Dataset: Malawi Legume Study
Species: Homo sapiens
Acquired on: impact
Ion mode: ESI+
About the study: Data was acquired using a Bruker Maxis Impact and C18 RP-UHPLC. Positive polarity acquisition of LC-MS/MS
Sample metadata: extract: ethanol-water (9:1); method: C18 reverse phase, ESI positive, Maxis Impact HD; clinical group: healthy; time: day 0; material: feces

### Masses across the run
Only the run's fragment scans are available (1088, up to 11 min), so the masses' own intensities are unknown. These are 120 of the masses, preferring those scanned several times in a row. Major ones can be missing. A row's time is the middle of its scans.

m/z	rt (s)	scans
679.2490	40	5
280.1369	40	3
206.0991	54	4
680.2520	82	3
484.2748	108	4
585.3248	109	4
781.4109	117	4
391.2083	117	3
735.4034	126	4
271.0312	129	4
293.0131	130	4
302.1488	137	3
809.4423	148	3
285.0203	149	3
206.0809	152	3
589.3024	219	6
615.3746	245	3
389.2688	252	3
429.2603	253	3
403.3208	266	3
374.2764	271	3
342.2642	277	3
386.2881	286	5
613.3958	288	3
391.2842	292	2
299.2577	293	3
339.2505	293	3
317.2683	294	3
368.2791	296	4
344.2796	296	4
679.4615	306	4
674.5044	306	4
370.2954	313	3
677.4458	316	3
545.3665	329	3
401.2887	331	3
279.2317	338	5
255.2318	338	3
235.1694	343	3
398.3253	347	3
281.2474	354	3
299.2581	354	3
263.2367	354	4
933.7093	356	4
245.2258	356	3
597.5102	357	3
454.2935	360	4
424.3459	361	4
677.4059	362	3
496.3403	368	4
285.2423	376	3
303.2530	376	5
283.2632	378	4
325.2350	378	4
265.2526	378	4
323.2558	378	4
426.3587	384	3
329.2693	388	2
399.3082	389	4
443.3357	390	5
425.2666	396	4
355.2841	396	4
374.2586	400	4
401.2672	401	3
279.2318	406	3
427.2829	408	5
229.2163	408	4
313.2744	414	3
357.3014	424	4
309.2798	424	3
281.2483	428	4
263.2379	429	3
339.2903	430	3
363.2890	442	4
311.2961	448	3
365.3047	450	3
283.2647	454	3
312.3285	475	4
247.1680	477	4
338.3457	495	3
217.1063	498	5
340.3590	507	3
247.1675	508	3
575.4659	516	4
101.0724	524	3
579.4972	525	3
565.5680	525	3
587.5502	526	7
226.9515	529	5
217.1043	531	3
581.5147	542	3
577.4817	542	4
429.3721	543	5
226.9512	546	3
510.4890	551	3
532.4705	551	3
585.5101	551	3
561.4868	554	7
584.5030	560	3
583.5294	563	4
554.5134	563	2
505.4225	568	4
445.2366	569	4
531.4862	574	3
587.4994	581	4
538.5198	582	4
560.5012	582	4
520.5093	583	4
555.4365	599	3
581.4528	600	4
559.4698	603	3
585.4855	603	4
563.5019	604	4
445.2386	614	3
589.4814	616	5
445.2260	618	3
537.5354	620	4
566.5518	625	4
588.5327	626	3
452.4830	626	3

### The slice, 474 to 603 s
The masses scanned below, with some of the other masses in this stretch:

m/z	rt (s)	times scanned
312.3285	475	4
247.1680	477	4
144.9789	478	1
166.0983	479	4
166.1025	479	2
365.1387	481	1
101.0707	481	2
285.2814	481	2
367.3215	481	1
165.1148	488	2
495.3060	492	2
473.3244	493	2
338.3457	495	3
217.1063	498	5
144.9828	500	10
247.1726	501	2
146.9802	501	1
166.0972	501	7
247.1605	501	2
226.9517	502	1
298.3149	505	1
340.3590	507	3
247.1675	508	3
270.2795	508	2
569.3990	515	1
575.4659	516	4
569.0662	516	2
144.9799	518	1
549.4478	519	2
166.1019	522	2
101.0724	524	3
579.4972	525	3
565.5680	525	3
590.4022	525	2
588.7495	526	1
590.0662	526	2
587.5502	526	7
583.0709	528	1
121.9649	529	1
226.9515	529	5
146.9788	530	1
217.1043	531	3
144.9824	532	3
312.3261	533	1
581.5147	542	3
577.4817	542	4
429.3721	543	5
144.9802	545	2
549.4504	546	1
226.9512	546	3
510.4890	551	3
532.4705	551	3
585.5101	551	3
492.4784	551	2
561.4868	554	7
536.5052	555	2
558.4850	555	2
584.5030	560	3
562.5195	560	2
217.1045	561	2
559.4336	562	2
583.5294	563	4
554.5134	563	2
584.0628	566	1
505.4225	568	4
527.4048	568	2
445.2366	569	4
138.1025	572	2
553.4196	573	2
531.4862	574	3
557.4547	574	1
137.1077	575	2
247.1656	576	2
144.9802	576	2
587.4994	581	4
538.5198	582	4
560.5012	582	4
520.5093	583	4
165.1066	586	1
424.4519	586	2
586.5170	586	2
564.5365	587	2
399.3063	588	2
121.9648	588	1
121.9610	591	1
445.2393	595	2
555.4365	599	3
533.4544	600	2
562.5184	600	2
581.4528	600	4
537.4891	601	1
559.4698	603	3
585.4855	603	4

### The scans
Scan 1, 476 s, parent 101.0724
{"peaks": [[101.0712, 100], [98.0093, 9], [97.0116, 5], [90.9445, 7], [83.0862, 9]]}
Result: Ion formula probably C4H9N2O+.

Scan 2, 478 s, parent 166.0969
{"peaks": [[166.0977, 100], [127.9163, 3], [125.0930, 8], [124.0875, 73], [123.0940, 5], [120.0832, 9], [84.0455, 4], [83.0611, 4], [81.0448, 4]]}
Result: Likely formula C8H11N3O ([M+H]+, ion C8H12N3O+).
Possible structures for C8H11N3O [M+H]+ (probability):
- N-(4,6-dimethylpyrimidin-2-yl)acetamide, CC(=O)Nc1nc(C)cc(C)n1: 0.05
- N-(2,5-dimethylpyrimidin-4-yl)acetamide, CC(=O)Nc1nc(C)ncc1C (in silico): 0.05
- not listed: 0.90
Annotated peaks:
- 81.0448: C4H5N2+ loss of C4H7NO
- 83.0611: C4H7N2+ loss of C4H5NO
- 84.0455: C4H6NO+ loss of C4H6N2
- 124.0875: C6H10N3+ loss of C2H2O
- 166.0977: C8H12N3O+ (precursor)

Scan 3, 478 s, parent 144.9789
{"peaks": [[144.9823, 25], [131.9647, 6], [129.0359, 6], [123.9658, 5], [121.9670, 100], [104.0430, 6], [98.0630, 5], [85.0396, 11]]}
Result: Reads as inorganic or metal-containing ion.

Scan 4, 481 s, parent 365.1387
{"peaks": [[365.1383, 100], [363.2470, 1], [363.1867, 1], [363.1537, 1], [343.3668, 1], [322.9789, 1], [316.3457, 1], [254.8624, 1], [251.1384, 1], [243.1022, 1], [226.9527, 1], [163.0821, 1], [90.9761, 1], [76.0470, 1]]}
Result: Ion formula probably C20H22NaO5+. This ion alone may not settle the call.

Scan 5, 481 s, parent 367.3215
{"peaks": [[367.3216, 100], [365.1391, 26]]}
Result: Ion formula probably C21H44NaO3+. This scan alone may not settle the call.

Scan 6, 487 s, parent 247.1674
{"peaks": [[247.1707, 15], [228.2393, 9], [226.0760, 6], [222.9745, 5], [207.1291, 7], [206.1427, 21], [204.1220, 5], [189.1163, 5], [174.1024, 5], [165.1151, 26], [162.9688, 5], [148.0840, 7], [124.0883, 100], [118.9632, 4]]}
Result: Ion formula probably C12H19N6+. This scan alone may not settle the call.
Annotated peaks:
- 124.0883: C6H10N3+
- 174.1024: C10H12N3+ loss of C2H7N3

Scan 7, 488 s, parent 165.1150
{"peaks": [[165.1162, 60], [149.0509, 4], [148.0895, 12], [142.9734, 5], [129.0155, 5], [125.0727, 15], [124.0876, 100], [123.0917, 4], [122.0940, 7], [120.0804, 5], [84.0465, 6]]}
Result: Tentative formulas, best first: C8H13N4+ 0.31.

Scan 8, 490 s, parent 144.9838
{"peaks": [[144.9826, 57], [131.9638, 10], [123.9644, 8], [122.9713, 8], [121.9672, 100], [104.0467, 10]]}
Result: Ion formula probably C5H2N2NaS+. This scan alone may not settle the call. Some main peaks are unassigned, so the spectrum may be mixed.

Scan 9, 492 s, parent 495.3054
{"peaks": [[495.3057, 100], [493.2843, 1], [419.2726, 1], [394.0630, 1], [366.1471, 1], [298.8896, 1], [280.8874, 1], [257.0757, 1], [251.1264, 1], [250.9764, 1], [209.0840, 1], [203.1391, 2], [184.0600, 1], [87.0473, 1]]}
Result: Ion formula probably C29H44NaO5+. This ion alone may not settle the call.

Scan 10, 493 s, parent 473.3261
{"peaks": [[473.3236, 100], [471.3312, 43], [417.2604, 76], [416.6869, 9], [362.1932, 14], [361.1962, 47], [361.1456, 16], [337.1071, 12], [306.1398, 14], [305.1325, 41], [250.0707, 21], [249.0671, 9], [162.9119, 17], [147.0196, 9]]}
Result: Ion formula probably C29H45O5+. Some main peaks are unassigned, so the spectrum may be mixed.

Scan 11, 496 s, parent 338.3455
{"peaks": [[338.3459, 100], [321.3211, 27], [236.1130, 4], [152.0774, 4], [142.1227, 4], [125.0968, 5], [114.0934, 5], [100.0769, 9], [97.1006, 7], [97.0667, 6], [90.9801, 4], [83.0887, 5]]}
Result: Ion formula C22H44NO+; adduct and structure open. This scan alone may not settle the call.

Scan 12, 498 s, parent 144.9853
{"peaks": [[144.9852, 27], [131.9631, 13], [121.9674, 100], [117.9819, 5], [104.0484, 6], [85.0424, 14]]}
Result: Reads as inorganic or metal-containing ion. This scan alone may not settle the call.

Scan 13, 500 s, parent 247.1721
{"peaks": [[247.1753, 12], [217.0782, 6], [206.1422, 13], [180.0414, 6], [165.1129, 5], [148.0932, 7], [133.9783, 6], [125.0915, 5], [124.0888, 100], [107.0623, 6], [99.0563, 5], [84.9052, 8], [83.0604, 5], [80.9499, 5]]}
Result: Ion formula probably C16H23O2+. This scan alone may not settle the call.

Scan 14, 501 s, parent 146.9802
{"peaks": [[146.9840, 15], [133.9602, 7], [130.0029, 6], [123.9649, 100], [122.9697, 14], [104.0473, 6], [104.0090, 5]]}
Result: Reads as inorganic or metal-containing ion.

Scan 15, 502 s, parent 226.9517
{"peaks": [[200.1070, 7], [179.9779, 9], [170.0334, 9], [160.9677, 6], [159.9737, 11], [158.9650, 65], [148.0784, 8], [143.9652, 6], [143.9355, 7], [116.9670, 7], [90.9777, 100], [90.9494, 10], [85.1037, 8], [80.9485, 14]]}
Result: Reads as salt cluster ion.

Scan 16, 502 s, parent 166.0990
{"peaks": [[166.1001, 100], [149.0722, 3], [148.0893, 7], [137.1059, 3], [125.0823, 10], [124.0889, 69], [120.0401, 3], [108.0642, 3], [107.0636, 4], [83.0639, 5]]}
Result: Losses from the precursor: H2O to 148.0893, C2H2O to 124.0889. Tentative formulas, best first: C8H12N3O+ 0.71. The first would be C8H11N3O as [M+H]+.

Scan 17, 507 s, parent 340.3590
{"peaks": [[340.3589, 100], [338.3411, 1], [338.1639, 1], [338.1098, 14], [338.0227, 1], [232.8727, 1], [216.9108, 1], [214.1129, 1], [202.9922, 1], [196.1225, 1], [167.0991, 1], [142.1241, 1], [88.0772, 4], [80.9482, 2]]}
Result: Ion formula probably C22H46NO+.

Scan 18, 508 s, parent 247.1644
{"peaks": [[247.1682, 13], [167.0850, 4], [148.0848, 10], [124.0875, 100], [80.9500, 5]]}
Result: Ion formula probably C12H19N6+. This scan alone may not settle the call.
Annotated peaks:
- 124.0875: C6H10N3+
- 247.1682: C12H19N6+ (precursor)

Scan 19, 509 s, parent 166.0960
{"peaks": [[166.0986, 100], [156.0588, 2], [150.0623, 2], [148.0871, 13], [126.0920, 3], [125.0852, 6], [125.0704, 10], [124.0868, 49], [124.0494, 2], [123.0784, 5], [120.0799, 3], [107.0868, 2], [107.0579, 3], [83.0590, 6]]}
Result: Likely formula C8H11N3O ([M+H]+, ion C8H12N3O+).
Possible structures for C8H11N3O [M+H]+ (probability):
- CC(=O)Nc1ccc(C)c(N)n1 (in silico): 0.08
- CC(=O)Nc1cc(C)cc(N)n1 (in silico): 0.04
- CC(=O)Nc1nc(N)ccc1C (in silico): 0.03
- not listed: 0.85
Annotated peaks:
- 83.0590: C4H7N2+ loss of C4H5NO
- 124.0494: C5H6N3O+ loss of C3H6
- 124.0868: C6H10N3+ loss of C2H2O
- 125.0704: C6H9N2O+ loss of C2H3N
- 148.0871: C8H10N3+ loss of H2O
- 166.0986: C8H12N3O+ (precursor)

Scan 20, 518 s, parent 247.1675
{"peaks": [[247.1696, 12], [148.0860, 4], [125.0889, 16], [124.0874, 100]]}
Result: Ion formula C12H19N6+; adduct and structure open. This scan alone may not settle the call.
Annotated peaks:
- 124.0874: C6H10N3+
- 148.0860: C8H10N3+ loss of C4H9N3

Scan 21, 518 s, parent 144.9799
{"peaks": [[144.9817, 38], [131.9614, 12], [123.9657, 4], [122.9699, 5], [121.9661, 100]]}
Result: Reads as inorganic or metal-containing ion.

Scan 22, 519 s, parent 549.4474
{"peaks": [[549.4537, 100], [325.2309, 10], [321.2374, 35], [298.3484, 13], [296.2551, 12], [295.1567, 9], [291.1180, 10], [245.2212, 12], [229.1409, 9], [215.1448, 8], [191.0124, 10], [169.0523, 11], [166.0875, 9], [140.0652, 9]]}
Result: Ion formula probably C32H62NaO5+. This ion alone may not settle the call.

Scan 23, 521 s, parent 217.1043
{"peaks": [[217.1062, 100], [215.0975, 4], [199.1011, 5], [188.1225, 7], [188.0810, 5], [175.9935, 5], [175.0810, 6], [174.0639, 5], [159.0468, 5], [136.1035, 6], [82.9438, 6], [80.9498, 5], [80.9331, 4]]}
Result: Reads as inorganic or metal-containing ion. This scan alone may not settle the call.

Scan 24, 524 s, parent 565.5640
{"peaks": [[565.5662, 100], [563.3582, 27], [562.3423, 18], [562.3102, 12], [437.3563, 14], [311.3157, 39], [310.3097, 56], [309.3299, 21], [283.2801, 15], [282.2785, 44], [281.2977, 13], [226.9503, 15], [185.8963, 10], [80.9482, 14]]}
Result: Ion formula probably C36H73N2O2+. This scan alone may not settle the call.

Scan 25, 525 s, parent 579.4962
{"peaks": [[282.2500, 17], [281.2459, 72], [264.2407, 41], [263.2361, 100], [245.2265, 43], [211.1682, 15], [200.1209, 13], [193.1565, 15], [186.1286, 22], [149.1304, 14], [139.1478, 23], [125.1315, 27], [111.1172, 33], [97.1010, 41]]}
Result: Likely formula C36H66O5 ([M+H]+, ion C36H67O5+).
Possible structures for C36H66O5 [M+H]+ (probability):
- CCCCCCC(O)CC=CCCCCCCCC(=O)OC(CC=CCCCCCCCC(=O)O)CCCCCC: 0.22
- CCCCCC=CCC(CCCCCCCCC(=O)O)OC(CC=CCCCCC)CCCCCCCCC(=O)O: 0.05
- 10-[(Z)-10-hydroxyoctadec-12-enoyl]oxyoctadec-12-enoic acid, CCCCCC=CCC(O)CCCCCCCCC(=O)OC(CC=CCCCCC)CCCCCCCCC(=O)O: 0.05
- CCCCCCC(CC=CCCCCCCCC(=O)O)OC(CC=CCCCCCCCC(=O)O)CCCCCC: 0.04
- not listed: 0.64
Annotated peaks:
- 97.1010: C7H13+
- 111.1172: C8H15+
- 125.1315: C9H17+
- 139.1478: C10H19+
- 193.1565: C13H21O+
- 211.1682: C13H23O2+
- 245.2265: C18H29+
- 263.2361: C18H31O+
- 281.2459: C18H33O2+

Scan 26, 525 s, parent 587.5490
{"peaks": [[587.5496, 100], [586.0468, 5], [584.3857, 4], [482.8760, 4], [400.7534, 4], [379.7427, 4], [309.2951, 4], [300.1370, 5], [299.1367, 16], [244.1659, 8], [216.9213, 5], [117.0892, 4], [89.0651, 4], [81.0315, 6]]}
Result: Ion formula probably C36H72N2NaO2+. This ion alone may not settle the call.

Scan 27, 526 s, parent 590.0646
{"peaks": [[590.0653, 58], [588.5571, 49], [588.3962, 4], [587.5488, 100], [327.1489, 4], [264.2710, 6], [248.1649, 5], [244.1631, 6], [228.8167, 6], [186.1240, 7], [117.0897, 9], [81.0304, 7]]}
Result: Reads as inorganic or metal-containing ion.

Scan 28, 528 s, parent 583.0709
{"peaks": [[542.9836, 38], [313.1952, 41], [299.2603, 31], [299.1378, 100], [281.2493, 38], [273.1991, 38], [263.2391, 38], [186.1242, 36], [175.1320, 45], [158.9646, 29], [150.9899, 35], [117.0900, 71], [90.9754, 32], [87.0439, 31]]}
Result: Reads as inorganic or metal-containing ion. This scan alone may not settle the call.

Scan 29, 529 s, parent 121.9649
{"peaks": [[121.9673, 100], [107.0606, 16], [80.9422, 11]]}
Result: Reads as inorganic or metal-containing ion. This scan alone may not settle the call.

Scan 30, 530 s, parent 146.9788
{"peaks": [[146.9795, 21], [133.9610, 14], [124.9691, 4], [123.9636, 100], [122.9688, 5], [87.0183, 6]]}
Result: Reads as inorganic or metal-containing ion.

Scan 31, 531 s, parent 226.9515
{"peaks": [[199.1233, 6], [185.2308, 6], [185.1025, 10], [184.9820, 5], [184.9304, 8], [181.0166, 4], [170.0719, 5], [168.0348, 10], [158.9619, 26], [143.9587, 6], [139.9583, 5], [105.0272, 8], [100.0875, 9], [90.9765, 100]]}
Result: Reads as salt cluster ion. This scan alone may not settle the call.

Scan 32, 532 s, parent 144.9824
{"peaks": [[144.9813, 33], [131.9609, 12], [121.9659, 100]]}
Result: Reads as inorganic or metal-containing ion.

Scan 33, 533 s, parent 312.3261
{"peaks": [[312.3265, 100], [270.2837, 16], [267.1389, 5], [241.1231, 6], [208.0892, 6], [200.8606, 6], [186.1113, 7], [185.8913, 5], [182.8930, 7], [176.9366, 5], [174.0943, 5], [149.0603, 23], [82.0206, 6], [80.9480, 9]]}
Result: Ion formula probably C20H42NO+. This scan alone may not settle the call.

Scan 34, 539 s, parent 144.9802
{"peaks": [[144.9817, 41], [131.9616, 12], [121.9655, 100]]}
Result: Reads as inorganic or metal-containing ion. This scan alone may not settle the call.

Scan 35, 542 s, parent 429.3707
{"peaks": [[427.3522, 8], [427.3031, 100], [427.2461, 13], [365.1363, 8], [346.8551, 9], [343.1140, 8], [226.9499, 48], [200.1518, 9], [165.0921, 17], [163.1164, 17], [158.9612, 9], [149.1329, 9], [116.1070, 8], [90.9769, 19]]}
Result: Ion formula C29H49O2+; adduct and structure open. This scan alone may not settle the call. Some main peaks are unassigned, so the spectrum may be mixed.

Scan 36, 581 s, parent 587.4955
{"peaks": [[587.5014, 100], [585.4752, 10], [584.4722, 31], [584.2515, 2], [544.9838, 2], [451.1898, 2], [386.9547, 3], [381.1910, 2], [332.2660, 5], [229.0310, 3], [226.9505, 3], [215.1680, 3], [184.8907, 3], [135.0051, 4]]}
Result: Ion formula probably C36H68NaO4+. This ion alone may not settle the call.

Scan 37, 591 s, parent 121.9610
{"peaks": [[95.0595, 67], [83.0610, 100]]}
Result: Reads as inorganic or metal-containing ion. This scan alone may not settle the call.

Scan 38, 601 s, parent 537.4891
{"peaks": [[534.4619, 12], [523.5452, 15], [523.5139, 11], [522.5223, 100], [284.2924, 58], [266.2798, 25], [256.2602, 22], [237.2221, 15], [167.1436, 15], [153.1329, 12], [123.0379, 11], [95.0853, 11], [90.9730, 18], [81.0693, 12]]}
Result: Ion formula probably C34H65O4+. This scan alone may not settle the call. Some main peaks are unassigned, so the spectrum may be mixed.

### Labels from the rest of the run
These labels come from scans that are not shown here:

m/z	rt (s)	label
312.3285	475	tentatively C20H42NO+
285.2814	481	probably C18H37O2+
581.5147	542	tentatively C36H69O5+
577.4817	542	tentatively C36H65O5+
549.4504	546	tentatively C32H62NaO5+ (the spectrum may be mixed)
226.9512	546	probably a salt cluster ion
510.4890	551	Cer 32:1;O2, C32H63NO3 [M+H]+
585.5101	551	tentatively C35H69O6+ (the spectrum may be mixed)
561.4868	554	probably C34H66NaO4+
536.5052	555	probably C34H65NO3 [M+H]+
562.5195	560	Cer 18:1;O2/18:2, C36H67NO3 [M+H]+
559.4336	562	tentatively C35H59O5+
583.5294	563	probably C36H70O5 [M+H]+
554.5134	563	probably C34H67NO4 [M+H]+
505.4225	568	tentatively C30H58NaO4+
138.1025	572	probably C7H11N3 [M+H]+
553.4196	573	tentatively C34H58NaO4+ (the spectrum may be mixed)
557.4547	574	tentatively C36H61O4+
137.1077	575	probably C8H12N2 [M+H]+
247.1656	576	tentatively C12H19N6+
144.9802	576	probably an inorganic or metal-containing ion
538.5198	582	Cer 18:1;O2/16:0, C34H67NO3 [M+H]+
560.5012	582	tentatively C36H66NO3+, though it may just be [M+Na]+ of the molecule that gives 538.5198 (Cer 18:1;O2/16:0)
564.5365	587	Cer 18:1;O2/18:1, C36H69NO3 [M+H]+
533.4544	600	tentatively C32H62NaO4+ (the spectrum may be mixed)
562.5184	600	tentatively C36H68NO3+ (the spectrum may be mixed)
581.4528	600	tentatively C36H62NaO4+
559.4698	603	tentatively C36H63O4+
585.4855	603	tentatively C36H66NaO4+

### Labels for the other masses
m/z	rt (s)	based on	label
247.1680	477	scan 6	tentatively C12H19N6+
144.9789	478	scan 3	probably an inorganic or metal-containing ion
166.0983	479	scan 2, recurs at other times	probably C8H11N3O [M+H]+ (perhaps background, or a peak's tail)
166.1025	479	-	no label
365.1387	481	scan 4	tentatively C20H22NaO5+
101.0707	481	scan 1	tentatively C4H9N2O+
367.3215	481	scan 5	tentatively C21H44NaO3+
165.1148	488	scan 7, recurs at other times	no label (perhaps background, or a peak's tail)
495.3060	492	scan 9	tentatively C29H44NaO5+
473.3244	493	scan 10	tentatively C29H45O5+ (the spectrum may be mixed)
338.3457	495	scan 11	probably C22H44NO+
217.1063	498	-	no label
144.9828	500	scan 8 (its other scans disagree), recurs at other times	tentatively C5H2N2NaS+ (the spectrum may be mixed) (perhaps background, or a peak's tail)
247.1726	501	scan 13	tentatively C16H23O2+
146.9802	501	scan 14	probably an inorganic or metal-containing ion
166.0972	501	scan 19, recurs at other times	probably C8H11N3O [M+H]+ (perhaps background, or a peak's tail)
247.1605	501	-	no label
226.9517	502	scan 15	probably a salt cluster ion
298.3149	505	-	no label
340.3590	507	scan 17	tentatively C22H46NO+
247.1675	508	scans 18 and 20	tentatively C12H19N6+
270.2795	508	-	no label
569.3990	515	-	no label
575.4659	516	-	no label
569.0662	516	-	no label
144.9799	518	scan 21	probably an inorganic or metal-containing ion
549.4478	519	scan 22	tentatively C32H62NaO5+
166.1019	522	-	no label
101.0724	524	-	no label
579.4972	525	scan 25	probably C36H66O5 [M+H]+
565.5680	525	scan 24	tentatively C36H73N2O2+
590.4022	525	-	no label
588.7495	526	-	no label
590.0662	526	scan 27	probably an inorganic or metal-containing ion
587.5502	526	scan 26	tentatively C36H72N2NaO2+
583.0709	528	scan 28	probably an inorganic or metal-containing ion
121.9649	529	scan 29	probably an inorganic or metal-containing ion
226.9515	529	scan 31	probably a salt cluster ion
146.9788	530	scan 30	probably an inorganic or metal-containing ion
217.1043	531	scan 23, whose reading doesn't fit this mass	no label
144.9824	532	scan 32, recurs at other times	probably an inorganic or metal-containing ion (perhaps background, or a peak's tail)
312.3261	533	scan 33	tentatively C20H42NO+
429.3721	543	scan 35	probably C29H49O2+ (the spectrum may be mixed)
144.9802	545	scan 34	probably an inorganic or metal-containing ion
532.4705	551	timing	probably [M+Na]+ of the molecule that gives 510.4890 (Cer 32:1;O2)
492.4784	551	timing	probably [M+H-H2O]+ of the molecule that gives 510.4890 (Cer 32:1;O2)
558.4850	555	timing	probably [M+Na]+ of the molecule that gives 536.5052 (C34H65NO3)
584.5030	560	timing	probably [M+Na]+ of the molecule that gives 562.5195 (Cer 18:1;O2/18:2)
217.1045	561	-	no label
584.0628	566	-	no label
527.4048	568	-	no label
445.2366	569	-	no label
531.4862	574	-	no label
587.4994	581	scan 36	tentatively C36H68NaO4+
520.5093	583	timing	probably [M+H-H2O]+ of the molecule that gives 538.5198 (Cer 18:1;O2/16:0)
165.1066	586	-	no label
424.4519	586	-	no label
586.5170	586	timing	probably [M+Na]+ of the molecule that gives 564.5365 (Cer 18:1;O2/18:1)
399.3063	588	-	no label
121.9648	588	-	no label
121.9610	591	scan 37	probably an inorganic or metal-containing ion
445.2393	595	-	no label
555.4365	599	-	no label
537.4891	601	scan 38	tentatively C34H65O4+ (the spectrum may be mixed)

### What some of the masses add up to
- At 551 s, 3 masses probably come from one molecule, Cer 32:1;O2 (C32H63NO3): 510.4890 [M+H]+, 532.4705 [M+Na]+ and 492.4784 [M+H-H2O]+.
- At 555 s, 2 masses probably come from one molecule, C34H65NO3: 536.5052 [M+H]+ and 558.4850 [M+Na]+.
- At 560 s, 2 masses probably come from one molecule, Cer 18:1;O2/18:2 (C36H67NO3): 562.5195 [M+H]+ and 584.5030 [M+Na]+.
- At 582 s, 2 masses probably come from one molecule, Cer 18:1;O2/16:0 (C34H67NO3): 538.5198 [M+H]+ and 520.5093 [M+H-H2O]+.
- At 587 s, 2 masses probably come from one molecule, Cer 18:1;O2/18:1 (C36H69NO3): 564.5365 [M+H]+ and 586.5170 [M+Na]+.